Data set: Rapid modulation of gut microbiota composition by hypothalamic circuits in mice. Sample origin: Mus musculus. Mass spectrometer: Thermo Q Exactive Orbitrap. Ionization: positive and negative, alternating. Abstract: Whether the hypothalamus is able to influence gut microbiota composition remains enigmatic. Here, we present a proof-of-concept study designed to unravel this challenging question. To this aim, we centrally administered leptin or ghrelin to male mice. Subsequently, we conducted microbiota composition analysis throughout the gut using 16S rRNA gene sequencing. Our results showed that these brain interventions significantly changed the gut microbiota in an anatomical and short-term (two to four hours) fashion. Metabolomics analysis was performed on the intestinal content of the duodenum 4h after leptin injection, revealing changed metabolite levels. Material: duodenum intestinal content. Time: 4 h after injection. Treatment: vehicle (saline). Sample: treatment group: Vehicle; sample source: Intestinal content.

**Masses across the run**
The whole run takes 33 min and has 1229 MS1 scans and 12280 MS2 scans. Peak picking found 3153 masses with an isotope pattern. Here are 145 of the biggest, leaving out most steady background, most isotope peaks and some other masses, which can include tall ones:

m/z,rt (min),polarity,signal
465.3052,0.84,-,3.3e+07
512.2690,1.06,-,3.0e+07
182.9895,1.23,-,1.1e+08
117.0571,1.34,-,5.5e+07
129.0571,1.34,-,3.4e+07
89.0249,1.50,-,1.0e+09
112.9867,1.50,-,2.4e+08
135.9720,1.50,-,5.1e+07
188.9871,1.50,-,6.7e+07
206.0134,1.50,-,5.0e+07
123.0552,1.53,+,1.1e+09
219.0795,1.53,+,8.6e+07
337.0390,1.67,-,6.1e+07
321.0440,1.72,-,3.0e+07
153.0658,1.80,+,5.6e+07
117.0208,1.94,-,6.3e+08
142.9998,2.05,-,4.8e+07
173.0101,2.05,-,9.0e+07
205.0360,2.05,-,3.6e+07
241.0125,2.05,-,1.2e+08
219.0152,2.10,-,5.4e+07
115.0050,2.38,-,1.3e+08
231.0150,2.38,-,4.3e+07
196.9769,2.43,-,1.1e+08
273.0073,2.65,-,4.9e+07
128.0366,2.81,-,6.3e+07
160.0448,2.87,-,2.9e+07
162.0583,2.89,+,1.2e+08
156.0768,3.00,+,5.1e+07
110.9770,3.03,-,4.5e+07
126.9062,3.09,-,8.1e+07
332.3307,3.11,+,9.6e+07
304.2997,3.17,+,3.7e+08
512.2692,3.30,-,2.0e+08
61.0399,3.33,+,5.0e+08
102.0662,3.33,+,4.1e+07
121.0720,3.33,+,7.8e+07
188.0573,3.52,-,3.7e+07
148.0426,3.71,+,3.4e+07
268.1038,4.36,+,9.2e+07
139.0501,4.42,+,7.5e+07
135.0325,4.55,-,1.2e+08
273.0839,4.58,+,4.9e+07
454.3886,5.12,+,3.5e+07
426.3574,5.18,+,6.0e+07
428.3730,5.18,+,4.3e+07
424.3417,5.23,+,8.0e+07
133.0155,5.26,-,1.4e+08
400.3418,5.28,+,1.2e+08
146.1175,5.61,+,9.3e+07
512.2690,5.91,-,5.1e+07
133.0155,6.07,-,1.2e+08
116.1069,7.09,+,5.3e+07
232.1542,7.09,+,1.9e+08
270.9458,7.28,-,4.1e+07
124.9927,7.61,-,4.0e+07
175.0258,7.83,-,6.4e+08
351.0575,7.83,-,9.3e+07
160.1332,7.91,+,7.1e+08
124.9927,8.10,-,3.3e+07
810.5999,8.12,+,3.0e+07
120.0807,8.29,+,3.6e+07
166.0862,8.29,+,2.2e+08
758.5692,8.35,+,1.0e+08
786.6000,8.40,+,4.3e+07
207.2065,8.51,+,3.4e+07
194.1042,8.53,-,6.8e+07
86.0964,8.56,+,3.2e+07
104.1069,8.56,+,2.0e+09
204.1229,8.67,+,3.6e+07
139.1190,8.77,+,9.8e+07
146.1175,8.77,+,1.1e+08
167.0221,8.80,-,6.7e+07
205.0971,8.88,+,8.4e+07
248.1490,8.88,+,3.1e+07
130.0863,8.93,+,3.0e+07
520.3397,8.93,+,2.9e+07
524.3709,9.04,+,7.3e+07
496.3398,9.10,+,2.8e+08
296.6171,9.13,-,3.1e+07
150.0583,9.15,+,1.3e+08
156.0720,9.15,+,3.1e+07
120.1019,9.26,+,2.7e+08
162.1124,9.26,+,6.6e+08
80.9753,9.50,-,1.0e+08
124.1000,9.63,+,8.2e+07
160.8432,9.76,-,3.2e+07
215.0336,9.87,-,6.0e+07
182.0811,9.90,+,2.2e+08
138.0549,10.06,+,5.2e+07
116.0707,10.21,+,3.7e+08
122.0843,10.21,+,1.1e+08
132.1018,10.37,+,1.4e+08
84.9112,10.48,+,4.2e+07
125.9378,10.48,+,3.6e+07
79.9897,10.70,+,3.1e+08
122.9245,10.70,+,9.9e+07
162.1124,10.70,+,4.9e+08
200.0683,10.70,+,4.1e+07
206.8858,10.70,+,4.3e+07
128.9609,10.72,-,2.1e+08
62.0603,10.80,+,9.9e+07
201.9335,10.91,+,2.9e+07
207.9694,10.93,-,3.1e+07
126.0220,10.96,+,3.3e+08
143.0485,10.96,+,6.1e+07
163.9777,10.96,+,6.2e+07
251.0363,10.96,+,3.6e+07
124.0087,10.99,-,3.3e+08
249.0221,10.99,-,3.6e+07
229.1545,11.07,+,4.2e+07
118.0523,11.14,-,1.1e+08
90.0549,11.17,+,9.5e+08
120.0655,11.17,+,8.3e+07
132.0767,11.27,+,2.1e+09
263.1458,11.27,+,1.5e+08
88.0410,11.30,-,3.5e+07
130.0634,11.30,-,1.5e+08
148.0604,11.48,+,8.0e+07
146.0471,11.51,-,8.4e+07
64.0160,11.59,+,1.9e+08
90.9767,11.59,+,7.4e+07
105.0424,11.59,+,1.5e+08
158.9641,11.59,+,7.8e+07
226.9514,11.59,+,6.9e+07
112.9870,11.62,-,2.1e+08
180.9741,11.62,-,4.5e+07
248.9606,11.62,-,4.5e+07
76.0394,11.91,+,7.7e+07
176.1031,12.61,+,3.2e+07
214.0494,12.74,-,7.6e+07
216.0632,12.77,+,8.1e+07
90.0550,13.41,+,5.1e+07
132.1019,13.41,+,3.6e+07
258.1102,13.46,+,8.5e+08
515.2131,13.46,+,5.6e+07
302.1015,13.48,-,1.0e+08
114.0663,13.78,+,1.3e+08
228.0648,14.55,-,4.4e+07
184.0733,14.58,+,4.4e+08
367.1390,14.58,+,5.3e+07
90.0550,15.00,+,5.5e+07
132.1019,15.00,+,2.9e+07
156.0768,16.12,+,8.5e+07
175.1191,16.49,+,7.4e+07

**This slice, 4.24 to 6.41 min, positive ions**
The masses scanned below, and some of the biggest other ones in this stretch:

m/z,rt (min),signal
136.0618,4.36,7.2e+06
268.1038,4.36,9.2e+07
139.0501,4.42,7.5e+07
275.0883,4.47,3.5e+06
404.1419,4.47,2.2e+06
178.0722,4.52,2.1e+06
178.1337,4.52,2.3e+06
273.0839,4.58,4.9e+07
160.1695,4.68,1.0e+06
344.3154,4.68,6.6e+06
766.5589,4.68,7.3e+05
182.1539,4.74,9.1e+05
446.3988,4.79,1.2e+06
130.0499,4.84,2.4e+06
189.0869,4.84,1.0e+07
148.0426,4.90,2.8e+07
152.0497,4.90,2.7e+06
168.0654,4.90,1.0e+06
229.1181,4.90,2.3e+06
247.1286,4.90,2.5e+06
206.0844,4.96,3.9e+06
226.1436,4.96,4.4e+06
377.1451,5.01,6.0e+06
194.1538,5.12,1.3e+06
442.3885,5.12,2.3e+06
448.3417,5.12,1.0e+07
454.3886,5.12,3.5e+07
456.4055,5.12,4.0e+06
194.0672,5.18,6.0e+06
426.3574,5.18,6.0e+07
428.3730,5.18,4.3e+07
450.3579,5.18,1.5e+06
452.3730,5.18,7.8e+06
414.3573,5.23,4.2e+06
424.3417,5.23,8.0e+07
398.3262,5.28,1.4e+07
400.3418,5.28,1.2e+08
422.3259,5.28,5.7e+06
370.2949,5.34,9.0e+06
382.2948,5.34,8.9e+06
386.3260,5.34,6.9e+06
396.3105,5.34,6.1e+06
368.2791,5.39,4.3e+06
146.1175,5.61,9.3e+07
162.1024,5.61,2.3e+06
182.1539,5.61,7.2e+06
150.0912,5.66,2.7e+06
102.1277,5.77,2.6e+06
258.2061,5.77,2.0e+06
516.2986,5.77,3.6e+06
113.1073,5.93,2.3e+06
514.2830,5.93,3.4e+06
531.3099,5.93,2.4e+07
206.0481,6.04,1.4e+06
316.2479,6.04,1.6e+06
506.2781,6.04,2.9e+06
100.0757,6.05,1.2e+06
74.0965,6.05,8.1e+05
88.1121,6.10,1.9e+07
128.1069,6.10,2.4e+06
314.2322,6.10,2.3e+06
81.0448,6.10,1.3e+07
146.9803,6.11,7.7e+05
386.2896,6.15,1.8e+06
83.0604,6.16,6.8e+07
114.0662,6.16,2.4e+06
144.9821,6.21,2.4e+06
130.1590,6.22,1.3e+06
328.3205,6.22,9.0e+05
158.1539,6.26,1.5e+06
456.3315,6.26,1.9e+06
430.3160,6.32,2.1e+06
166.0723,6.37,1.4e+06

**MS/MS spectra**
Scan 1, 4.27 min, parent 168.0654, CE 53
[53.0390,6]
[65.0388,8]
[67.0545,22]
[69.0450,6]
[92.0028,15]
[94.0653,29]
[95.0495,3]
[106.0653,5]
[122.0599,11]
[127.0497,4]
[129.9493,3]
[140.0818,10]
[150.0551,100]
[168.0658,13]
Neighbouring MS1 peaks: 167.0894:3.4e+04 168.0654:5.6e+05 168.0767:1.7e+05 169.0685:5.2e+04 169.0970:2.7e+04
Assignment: Likely formula C8H9NO3 ([M+H]+, ion C8H10NO3+). Confidence 0.97.
Peaks: 53.0390: C4H5+ | 65.0388: C5H5+ | 67.0545: C5H7+ | 94.0653: C6H8N+ (loss of C2H2O3) | 106.0653: C7H8N+ (loss of CH2O3) | 122.0599: C7H8NO+ (loss of CH2O2) | 150.0551: C8H8NO2+ (loss of H2O) | 168.0658: precursor

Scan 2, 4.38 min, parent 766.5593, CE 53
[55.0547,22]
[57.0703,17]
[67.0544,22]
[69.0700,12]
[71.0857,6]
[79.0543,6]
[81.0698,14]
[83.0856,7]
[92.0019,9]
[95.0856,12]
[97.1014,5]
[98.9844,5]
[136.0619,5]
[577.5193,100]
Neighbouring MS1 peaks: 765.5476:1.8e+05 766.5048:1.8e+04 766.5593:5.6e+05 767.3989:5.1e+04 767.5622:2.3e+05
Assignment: phosphatidylglycerol (or its isomer BMP); PG 34:1; C40H77O10P; [M+NH4]+.
Peaks: 55.0547: C4H7+ | 57.0703: C4H9+ | 67.0544: C5H7+ | 69.0700: C5H9+ | 71.0857: C5H11+ | 79.0543: C6H7+ | 81.0698: C6H9+ | 83.0856: C6H11+ | 95.0856: C7H11+ | 97.1014: C7H13+ | 98.9844: H4O4P+ | 577.5193: C37H69O4+

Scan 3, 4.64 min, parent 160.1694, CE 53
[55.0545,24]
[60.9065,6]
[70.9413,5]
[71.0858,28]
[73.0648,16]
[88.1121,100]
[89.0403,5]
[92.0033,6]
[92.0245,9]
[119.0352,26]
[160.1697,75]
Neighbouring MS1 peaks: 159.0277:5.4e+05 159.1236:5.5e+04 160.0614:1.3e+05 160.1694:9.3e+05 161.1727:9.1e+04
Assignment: Likely formula C9H21NO ([M+H]+, ion C9H22NO+). Confidence 0.98.
Peaks: 55.0545: C4H7+ | 71.0858: C5H11+ (loss of C4H11NO) | 73.0648: C4H9O+ (loss of C5H13N) | 88.1121: C5H14N+ (loss of C4H8O) | 160.1697: precursor
Ranked candidates for C9H21NO [M+H]+: CCCC(C)NC(C)(C)CO (in silico) (16%) | 2-methyl-2-(2-methylbutylamino)propan-1-ol, CCC(C)CNC(C)(C)CO (10%) | 2-methyl-2-(3-methylbutylamino)propan-1-ol, CC(C)CCNC(C)(C)CO (8%) | 2-methyl-2-(pentylamino)propan-1-ol, CCCCCNC(C)(C)CO (7%) | not listed (59%)

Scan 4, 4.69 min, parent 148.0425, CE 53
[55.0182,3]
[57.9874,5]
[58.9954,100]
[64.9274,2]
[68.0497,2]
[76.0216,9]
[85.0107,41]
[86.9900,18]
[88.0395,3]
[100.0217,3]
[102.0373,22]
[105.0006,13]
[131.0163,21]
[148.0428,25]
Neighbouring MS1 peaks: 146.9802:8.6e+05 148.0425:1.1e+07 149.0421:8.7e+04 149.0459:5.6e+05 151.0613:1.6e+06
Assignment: Composition C5H10NO2S+; not identified further. Confidence 1.00. Likely class: Carboxylic acids and derivatives.
Peaks: 58.9954: C2H3S+ (loss of C3H7NO2) | 76.0216: C2H6NS+ (loss of C3H4O2) | 85.0107: C4H5S+ (loss of CH5NO2) | 86.9900: C3H3OS+ (loss of C2H7NO) | 102.0373: C4H8NS+ (loss of CH2O2) | 105.0006: C3H5O2S+ (loss of C2H5N) | 131.0163: C5H7O2S+ (loss of NH3) | 148.0428: precursor

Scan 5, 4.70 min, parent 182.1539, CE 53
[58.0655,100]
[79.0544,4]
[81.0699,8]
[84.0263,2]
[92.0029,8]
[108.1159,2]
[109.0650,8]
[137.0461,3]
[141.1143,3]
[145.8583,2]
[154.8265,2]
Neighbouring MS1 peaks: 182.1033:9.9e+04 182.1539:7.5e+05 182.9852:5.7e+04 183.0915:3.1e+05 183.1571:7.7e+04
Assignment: Composition C11H20NO+; not identified further. Confidence 1.00.
Peaks: 58.0655: C3H8N+ | 79.0544: C6H7+ | 81.0699: C6H9+ | 109.0650: C7H9O+ (loss of C4H11N)

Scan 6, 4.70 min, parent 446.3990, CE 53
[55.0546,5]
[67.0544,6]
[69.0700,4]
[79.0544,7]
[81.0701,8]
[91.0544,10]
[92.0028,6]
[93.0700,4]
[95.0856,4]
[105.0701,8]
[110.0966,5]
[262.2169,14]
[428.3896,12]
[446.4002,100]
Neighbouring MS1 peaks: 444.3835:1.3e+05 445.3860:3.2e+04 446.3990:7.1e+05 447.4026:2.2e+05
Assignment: C29H52NO2+ fits the precursor's mass; [M+H]+ of C29H51NO2. Structure not assigned.
Peaks: 55.0546: C4H7+ | 67.0544: C5H7+ | 69.0700: C5H9+ | 79.0544: C6H7+ | 81.0701: C6H9+ | 91.0544: C7H7+ | 93.0700: C7H9+ | 95.0856: C7H11+ | 105.0701: C8H9+ | 110.0966: C7H12N+ | 262.2169: C17H28NO+ | 428.3896: C29H50NO+ (loss of H2O) | 446.4002: precursor

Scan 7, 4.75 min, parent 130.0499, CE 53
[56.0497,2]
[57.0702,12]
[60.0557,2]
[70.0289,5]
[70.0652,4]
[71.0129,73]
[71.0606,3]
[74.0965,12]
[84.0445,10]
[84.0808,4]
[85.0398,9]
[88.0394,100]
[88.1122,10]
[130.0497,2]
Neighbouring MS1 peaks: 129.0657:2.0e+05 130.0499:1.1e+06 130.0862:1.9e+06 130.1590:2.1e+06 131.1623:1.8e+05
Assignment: Composition C5H8NO3+; not identified further. Possibly formed in the source. Confidence 1.00.
Peaks: 70.0289: C3H4NO+ (loss of C2H4O2) | 71.0129: C3H3O2+ (loss of C2H5NO) | 84.0445: C4H6NO+ (loss of CH2O2) | 88.0394: C3H6NO2+ (loss of C2H2O) | 130.0497: precursor

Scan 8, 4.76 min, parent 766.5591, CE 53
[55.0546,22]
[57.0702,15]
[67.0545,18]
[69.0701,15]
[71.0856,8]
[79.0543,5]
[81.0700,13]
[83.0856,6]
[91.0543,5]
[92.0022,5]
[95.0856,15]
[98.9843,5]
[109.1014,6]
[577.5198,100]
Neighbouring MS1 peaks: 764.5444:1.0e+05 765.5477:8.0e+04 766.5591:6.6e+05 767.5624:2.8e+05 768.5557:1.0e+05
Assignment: Fragments are those of a phosphatidylglycerol (or its isomer BMP). Mass fits PG 34:1, C40H77O10P, as [M+NH4]+. Only the total of carbons and double bonds is known.
Peaks: 55.0546: C4H7+ | 57.0702: C4H9+ | 67.0545: C5H7+ | 69.0701: C5H9+ | 71.0856: C5H11+ | 79.0543: C6H7+ | 81.0700: C6H9+ | 83.0856: C6H11+ | 91.0543: C7H7+ | 95.0856: C7H11+ | 98.9843: H4O4P+ | 109.1014: C8H13+ | 577.5198: C37H69O4+

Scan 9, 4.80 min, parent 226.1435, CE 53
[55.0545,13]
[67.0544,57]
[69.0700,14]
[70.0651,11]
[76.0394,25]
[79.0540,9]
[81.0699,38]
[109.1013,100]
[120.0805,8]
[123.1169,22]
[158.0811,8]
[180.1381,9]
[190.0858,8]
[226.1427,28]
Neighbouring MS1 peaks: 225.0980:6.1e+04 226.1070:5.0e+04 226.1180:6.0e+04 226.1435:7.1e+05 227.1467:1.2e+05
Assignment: Composition C12H20NO3+; not identified further. Confidence 1.00. Likely class: Carboxylic acids and derivatives.
Peaks: 55.0545: C4H7+ | 67.0544: C5H7+ | 69.0700: C5H9+ | 70.0651: C4H8N+ | 76.0394: C2H6NO2+ | 79.0540: C6H7+ | 81.0699: C6H9+ | 109.1013: C8H13+ | 120.0805: C8H10N+ | 123.1169: C9H15+ | 158.0811: C7H12NO3+ (loss of C5H8) | 180.1381: C11H18NO+ (loss of CH2O2) | 226.1427: precursor

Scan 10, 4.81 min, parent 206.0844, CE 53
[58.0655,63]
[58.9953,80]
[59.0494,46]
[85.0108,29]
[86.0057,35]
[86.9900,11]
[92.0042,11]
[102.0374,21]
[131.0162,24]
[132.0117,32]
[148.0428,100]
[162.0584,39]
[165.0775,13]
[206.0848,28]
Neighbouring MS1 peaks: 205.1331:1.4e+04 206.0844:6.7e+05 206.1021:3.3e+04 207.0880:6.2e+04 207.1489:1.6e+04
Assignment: Likely formula C8H15NO3S ([M+H]+, ion C8H16NO3S+). Confidence 0.90.
Peaks: 58.0655: C3H8N+ | 58.9953: C2H3S+ | 59.0494: C3H7O+ | 85.0108: C4H5S+ | 86.0057: C3H4NS+ | 86.9900: C3H3OS+ | 102.0374: C4H8NS+ | 131.0162: C5H7O2S+ (loss of C3H9NO) | 132.0117: C4H6NO2S+ (loss of C4H10O) | 148.0428: C5H10NO2S+ (loss of C3H6O) | 162.0584: C6H12NO2S+ (loss of C2H4O) | 206.0848: precursor
Ranked candidates for C8H15NO3S [M+H]+: CC(=O)CC(C)NC(CS)C(=O)O (22%) | CC(O)C(C)C1NC(C(=O)O)CS1 (in silico) (6%) | not listed (72%)

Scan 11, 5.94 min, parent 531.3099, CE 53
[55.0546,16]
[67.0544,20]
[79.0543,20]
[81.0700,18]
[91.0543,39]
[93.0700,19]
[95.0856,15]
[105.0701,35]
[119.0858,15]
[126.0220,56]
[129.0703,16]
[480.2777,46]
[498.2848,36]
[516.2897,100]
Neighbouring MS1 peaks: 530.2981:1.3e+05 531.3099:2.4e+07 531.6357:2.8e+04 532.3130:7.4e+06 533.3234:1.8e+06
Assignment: Ion formula probably C26H47N2O7S+. Another ion of the same compound would help confirm this. Confidence 0.72.
Peaks: 55.0546: C4H7+ | 67.0544: C5H7+ | 79.0543: C6H7+ | 81.0700: C6H9+ | 91.0543: C7H7+ | 93.0700: C7H9+ | 95.0856: C7H11+ | 105.0701: C8H9+ | 119.0858: C9H11+ | 126.0220: C2H8NO3S+ | 129.0703: C10H9+

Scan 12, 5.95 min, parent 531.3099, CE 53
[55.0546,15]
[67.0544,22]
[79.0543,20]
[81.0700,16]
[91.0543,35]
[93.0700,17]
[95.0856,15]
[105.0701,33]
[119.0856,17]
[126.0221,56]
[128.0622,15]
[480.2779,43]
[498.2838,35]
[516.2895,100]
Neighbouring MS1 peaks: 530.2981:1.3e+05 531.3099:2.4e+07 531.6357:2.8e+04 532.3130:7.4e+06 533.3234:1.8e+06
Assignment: Ion formula probably C26H47N2O7S+. Another ion of the same compound would help confirm this. Confidence 0.70.
Peaks: 55.0546: C4H7+ | 67.0544: C5H7+ | 79.0543: C6H7+ | 81.0700: C6H9+ | 91.0543: C7H7+ | 93.0700: C7H9+ | 95.0856: C7H11+ | 105.0701: C8H9+ | 119.0856: C9H11+ | 126.0221: C2H8NO3S+ | 128.0622: C10H8+•

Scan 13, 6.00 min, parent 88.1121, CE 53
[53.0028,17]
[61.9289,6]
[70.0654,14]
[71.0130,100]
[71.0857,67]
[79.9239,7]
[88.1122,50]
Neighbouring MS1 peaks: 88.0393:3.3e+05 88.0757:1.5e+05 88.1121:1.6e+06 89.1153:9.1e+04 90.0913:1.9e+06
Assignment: Composition C5H14N+; not identified further.

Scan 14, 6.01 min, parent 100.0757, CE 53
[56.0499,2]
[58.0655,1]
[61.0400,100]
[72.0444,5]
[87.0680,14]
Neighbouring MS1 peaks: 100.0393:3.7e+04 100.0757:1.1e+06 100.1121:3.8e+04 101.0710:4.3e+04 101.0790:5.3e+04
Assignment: Likely formula C5H9NO ([M+H]+, ion C5H10NO+). Much of the strong signal is not assigned to this ion.

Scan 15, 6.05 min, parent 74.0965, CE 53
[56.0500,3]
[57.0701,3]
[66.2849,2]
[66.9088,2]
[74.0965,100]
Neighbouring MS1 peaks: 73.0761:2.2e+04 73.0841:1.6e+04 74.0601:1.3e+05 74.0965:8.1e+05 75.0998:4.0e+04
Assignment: Composition C4H12N+; not identified further.

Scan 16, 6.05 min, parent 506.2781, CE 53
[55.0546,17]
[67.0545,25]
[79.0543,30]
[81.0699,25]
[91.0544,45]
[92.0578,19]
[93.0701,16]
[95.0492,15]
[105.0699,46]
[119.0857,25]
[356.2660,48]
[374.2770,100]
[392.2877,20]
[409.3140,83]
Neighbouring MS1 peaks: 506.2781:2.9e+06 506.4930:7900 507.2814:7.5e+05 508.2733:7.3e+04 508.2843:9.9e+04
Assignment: Fragments with one fitting formula: 119.0857 C9H11+, 105.0699 C8H9+, 95.0492 C6H7O+, 93.0701 C7H9+, 91.0544 C7H7+, 81.0699 C6H9+, 79.0543 C6H7+, 67.0545 C5H7+, 55.0546 C4H7+. Possible markers: 91.0544 (benzyl or tropylium).

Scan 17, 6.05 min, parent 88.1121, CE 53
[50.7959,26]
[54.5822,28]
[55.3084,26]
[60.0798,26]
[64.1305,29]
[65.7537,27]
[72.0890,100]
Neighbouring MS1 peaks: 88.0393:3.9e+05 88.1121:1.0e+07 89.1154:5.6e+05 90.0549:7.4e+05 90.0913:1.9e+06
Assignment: Composition C5H14N+; not identified further. This scan alone may not settle the call. Much of the strong signal is not assigned to this ion.

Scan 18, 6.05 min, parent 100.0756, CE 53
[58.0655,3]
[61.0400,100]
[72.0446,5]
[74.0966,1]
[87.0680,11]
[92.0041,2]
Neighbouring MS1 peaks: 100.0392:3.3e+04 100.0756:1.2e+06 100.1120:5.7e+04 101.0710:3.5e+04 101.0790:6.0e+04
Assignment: Composition C5H10NO+; not identified further. Much of the strong signal is not assigned to this ion.

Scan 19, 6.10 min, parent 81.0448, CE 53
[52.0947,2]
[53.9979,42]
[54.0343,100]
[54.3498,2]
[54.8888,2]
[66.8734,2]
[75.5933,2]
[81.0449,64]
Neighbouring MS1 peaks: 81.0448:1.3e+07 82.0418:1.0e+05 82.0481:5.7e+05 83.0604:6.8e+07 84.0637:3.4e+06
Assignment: Likely formula C4H4N2 ([M+H]+, ion C4H5N2+). Confidence 0.88.
Peaks: 54.0343: C3H4N+ (loss of HCN) | 81.0449: precursor
Ranked candidates for C4H4N2 [M+H]+: Pyrimidine, c1cncnc1 (29%) | Pyridazine, c1ccnnc1 (7%) | Pyrazine, c1cnccn1 (7%) | not listed (57%)

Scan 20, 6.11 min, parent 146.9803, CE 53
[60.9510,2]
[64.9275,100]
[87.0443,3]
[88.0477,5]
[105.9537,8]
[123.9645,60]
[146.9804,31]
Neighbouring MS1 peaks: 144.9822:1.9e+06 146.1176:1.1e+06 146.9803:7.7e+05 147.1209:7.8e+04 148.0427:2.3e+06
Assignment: Reads as inorganic or metal-containing ion. Confidence 0.80.

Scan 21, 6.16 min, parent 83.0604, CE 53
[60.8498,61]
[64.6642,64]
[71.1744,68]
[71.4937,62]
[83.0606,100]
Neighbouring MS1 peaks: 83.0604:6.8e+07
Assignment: Composition C4H7N2+; not identified further. This scan alone may not settle the call. Much of the strong signal is not assigned to this ion.

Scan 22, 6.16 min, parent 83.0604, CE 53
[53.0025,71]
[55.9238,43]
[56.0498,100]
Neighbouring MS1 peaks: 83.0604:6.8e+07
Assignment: Likely formula C4H6N2 ([M+H]+, ion C4H7N2+).

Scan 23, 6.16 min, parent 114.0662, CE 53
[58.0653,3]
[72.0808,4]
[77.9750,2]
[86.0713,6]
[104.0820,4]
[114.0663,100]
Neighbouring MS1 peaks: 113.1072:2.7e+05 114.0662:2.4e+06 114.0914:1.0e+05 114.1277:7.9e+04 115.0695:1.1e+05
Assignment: Likely formula C4H7N3O ([M+H]+, ion C4H8N3O+).

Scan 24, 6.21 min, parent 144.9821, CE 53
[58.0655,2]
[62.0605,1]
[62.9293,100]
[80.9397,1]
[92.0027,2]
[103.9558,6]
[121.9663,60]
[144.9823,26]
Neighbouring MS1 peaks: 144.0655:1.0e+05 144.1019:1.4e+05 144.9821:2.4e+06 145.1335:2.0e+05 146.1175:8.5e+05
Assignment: Reads as inorganic or metal-containing ion. Confidence 0.80.

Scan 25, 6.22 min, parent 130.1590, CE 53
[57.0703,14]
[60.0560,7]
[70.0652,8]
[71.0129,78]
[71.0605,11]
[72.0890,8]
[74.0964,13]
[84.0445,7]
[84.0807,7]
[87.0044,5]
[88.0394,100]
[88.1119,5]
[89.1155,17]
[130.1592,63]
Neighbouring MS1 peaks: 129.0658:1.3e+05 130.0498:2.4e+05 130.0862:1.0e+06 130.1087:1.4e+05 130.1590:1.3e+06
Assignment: Composition C8H20N+; not identified further. Much of the strong signal is not assigned to this ion. The spectrum may be mixed.

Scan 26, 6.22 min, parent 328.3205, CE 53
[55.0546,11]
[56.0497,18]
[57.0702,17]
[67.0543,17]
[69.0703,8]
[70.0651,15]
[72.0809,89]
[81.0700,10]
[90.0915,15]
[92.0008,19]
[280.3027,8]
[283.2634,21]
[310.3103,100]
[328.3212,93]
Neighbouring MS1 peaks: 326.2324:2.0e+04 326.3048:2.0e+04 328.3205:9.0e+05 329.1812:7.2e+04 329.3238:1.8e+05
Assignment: Likely formula C20H41NO2 ([M+H]+, ion C20H42NO2+). This scan alone may not settle the call. Confidence 0.91.
Peaks: 55.0546: C4H7+ | 56.0497: C3H6N+ | 57.0702: C4H9+ | 67.0543: C5H7+ | 69.0703: C5H9+ | 70.0651: C4H8N+ | 72.0809: C4H10N+ | 81.0700: C6H9+ | 90.0915: C4H12NO+ | 283.2634: C18H35O2+ (loss of C2H7N) | 310.3103: C20H40NO+ (loss of H2O) | 328.3212: precursor
Ranked candidates for C20H41NO2 [M+H]+: 2-(dimethylamino)ethyl hexadecanoate, CCCCCCCCCCCCCCCC(=O)OCCN(C)C (15%) | 1-(dimethylamino)ethyl hexadecanoate, CCCCCCCCCCCCCCCC(=O)OC(C)N(C)C (8%) | not listed (77%)

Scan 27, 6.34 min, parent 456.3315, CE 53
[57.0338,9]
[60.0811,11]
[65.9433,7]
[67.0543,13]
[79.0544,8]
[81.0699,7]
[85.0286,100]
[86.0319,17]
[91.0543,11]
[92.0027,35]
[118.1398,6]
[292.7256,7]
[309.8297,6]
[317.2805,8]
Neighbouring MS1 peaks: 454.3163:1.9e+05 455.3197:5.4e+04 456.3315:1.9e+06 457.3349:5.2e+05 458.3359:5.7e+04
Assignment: Lipid: CAR 18:2;O2 (C25H45NO6, [M+H]+).
Peaks: 57.0338: C3H5O+ | 60.0811: C3H10N+ | 67.0543: C5H7+ | 79.0544: C6H7+ | 81.0699: C6H9+ | 85.0286: C4H5O2+ | 91.0543: C7H7+

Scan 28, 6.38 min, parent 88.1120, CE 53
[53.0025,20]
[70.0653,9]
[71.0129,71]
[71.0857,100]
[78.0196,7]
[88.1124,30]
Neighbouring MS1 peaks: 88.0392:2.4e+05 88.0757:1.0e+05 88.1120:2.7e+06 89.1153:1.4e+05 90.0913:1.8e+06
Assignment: Composition C5H14N+; not identified further. Confidence 0.99.
Peaks: 71.0857: C5H11+ (loss of NH3) | 88.1124: precursor

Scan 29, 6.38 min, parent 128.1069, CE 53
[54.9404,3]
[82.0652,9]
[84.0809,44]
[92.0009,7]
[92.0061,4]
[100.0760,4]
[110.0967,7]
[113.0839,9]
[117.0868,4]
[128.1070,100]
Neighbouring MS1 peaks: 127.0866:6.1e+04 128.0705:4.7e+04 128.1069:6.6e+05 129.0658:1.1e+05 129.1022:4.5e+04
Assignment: Composition C7H14NO+; not identified further. Confidence 0.99.
Peaks: 82.0652: C5H8N+ (loss of C2H6O) | 84.0809: C5H10N+ (loss of C2H4O) | 100.0760: C5H10NO+ (loss of C2H4) | 110.0967: C7H12N+ (loss of H2O) | 128.1070: precursor

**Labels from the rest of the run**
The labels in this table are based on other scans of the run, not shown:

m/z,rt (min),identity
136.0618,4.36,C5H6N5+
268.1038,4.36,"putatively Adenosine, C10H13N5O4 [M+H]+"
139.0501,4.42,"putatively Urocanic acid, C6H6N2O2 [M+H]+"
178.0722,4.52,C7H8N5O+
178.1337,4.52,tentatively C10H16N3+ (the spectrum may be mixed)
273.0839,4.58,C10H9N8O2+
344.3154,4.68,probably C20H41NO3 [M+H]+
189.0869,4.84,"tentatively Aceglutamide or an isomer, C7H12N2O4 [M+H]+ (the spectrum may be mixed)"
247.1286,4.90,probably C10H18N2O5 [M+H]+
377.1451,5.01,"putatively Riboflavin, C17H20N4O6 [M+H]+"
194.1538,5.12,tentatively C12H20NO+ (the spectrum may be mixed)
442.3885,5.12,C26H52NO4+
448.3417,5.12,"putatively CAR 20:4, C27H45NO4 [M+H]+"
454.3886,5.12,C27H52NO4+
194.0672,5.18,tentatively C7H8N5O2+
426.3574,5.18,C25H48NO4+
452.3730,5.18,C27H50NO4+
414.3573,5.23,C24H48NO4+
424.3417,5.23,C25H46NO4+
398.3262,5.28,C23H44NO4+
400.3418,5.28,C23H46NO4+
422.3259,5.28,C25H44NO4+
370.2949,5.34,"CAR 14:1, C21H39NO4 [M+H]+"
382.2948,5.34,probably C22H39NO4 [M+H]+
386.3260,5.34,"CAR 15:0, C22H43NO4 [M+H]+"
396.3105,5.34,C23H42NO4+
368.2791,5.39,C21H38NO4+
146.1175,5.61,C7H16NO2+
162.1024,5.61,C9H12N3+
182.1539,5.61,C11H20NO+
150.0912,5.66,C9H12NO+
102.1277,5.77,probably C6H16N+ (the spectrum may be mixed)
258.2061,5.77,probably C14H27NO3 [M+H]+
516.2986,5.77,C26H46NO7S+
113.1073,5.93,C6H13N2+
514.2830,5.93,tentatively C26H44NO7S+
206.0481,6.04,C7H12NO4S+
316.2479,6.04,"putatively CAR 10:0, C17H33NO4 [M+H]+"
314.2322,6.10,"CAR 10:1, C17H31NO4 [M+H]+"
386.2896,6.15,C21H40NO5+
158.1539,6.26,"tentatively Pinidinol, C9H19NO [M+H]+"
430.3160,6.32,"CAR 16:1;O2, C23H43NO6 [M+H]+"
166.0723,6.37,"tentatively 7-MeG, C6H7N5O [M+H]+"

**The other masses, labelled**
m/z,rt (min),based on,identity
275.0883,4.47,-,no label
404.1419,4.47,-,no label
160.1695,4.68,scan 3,probably C9H21NO [M+H]+
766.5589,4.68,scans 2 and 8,"PG 34:1 or its isomer BMP, C40H77O10P [M+NH4]+"
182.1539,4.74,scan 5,C11H20NO+
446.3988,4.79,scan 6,probably C29H51NO2 [M+H]+
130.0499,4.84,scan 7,C5H8NO3+
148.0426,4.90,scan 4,C5H10NO2S+
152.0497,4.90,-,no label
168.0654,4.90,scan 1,probably C8H9NO3 [M+H]+
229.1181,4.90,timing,probably [M+H-H2O]+ of the molecule that gives 247.1286 (C10H18N2O5)
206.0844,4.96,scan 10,probably C8H15NO3S [M+H]+
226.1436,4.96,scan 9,C12H20NO3+
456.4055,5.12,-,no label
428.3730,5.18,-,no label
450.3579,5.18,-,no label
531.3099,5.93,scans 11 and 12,tentatively C26H47N2O7S+
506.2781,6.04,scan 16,no label
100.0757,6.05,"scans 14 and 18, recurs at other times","probably C5H9NO [M+H]+ (the spectrum may be mixed) (perhaps background, or a peak's tail)"
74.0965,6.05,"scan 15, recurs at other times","probably C4H12N+ (perhaps background, or a peak's tail)"
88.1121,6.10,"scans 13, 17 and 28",probably C5H14N+
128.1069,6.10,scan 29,C7H14NO+
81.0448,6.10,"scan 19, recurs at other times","probably C4H4N2 [M+H]+ (perhaps background, or a peak's tail)"
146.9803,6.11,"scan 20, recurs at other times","probably an inorganic or metal-containing ion (perhaps background, or a peak's tail)"
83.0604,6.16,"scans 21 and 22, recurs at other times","probably C4H6N2 [M+H]+ (perhaps background, or a peak's tail)"
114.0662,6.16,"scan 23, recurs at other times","probably C4H7N3O [M+H]+ (perhaps background, or a peak's tail)"
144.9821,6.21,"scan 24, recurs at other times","probably an inorganic or metal-containing ion (perhaps background, or a peak's tail)"
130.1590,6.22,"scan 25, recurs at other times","probably C8H20N+ (the spectrum may be mixed) (perhaps background, or a peak's tail)"
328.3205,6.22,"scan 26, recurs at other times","probably C20H41NO2 [M+H]+ (perhaps background, or a peak's tail)"
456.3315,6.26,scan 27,"CAR 18:2;O2, C25H45NO6 [M+H]+"

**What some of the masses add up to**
- At 4.90 min, 2 masses probably come from one molecule, C10H18N2O5: 247.1286 [M+H]+ and 229.1181 [M+H-H2O]+.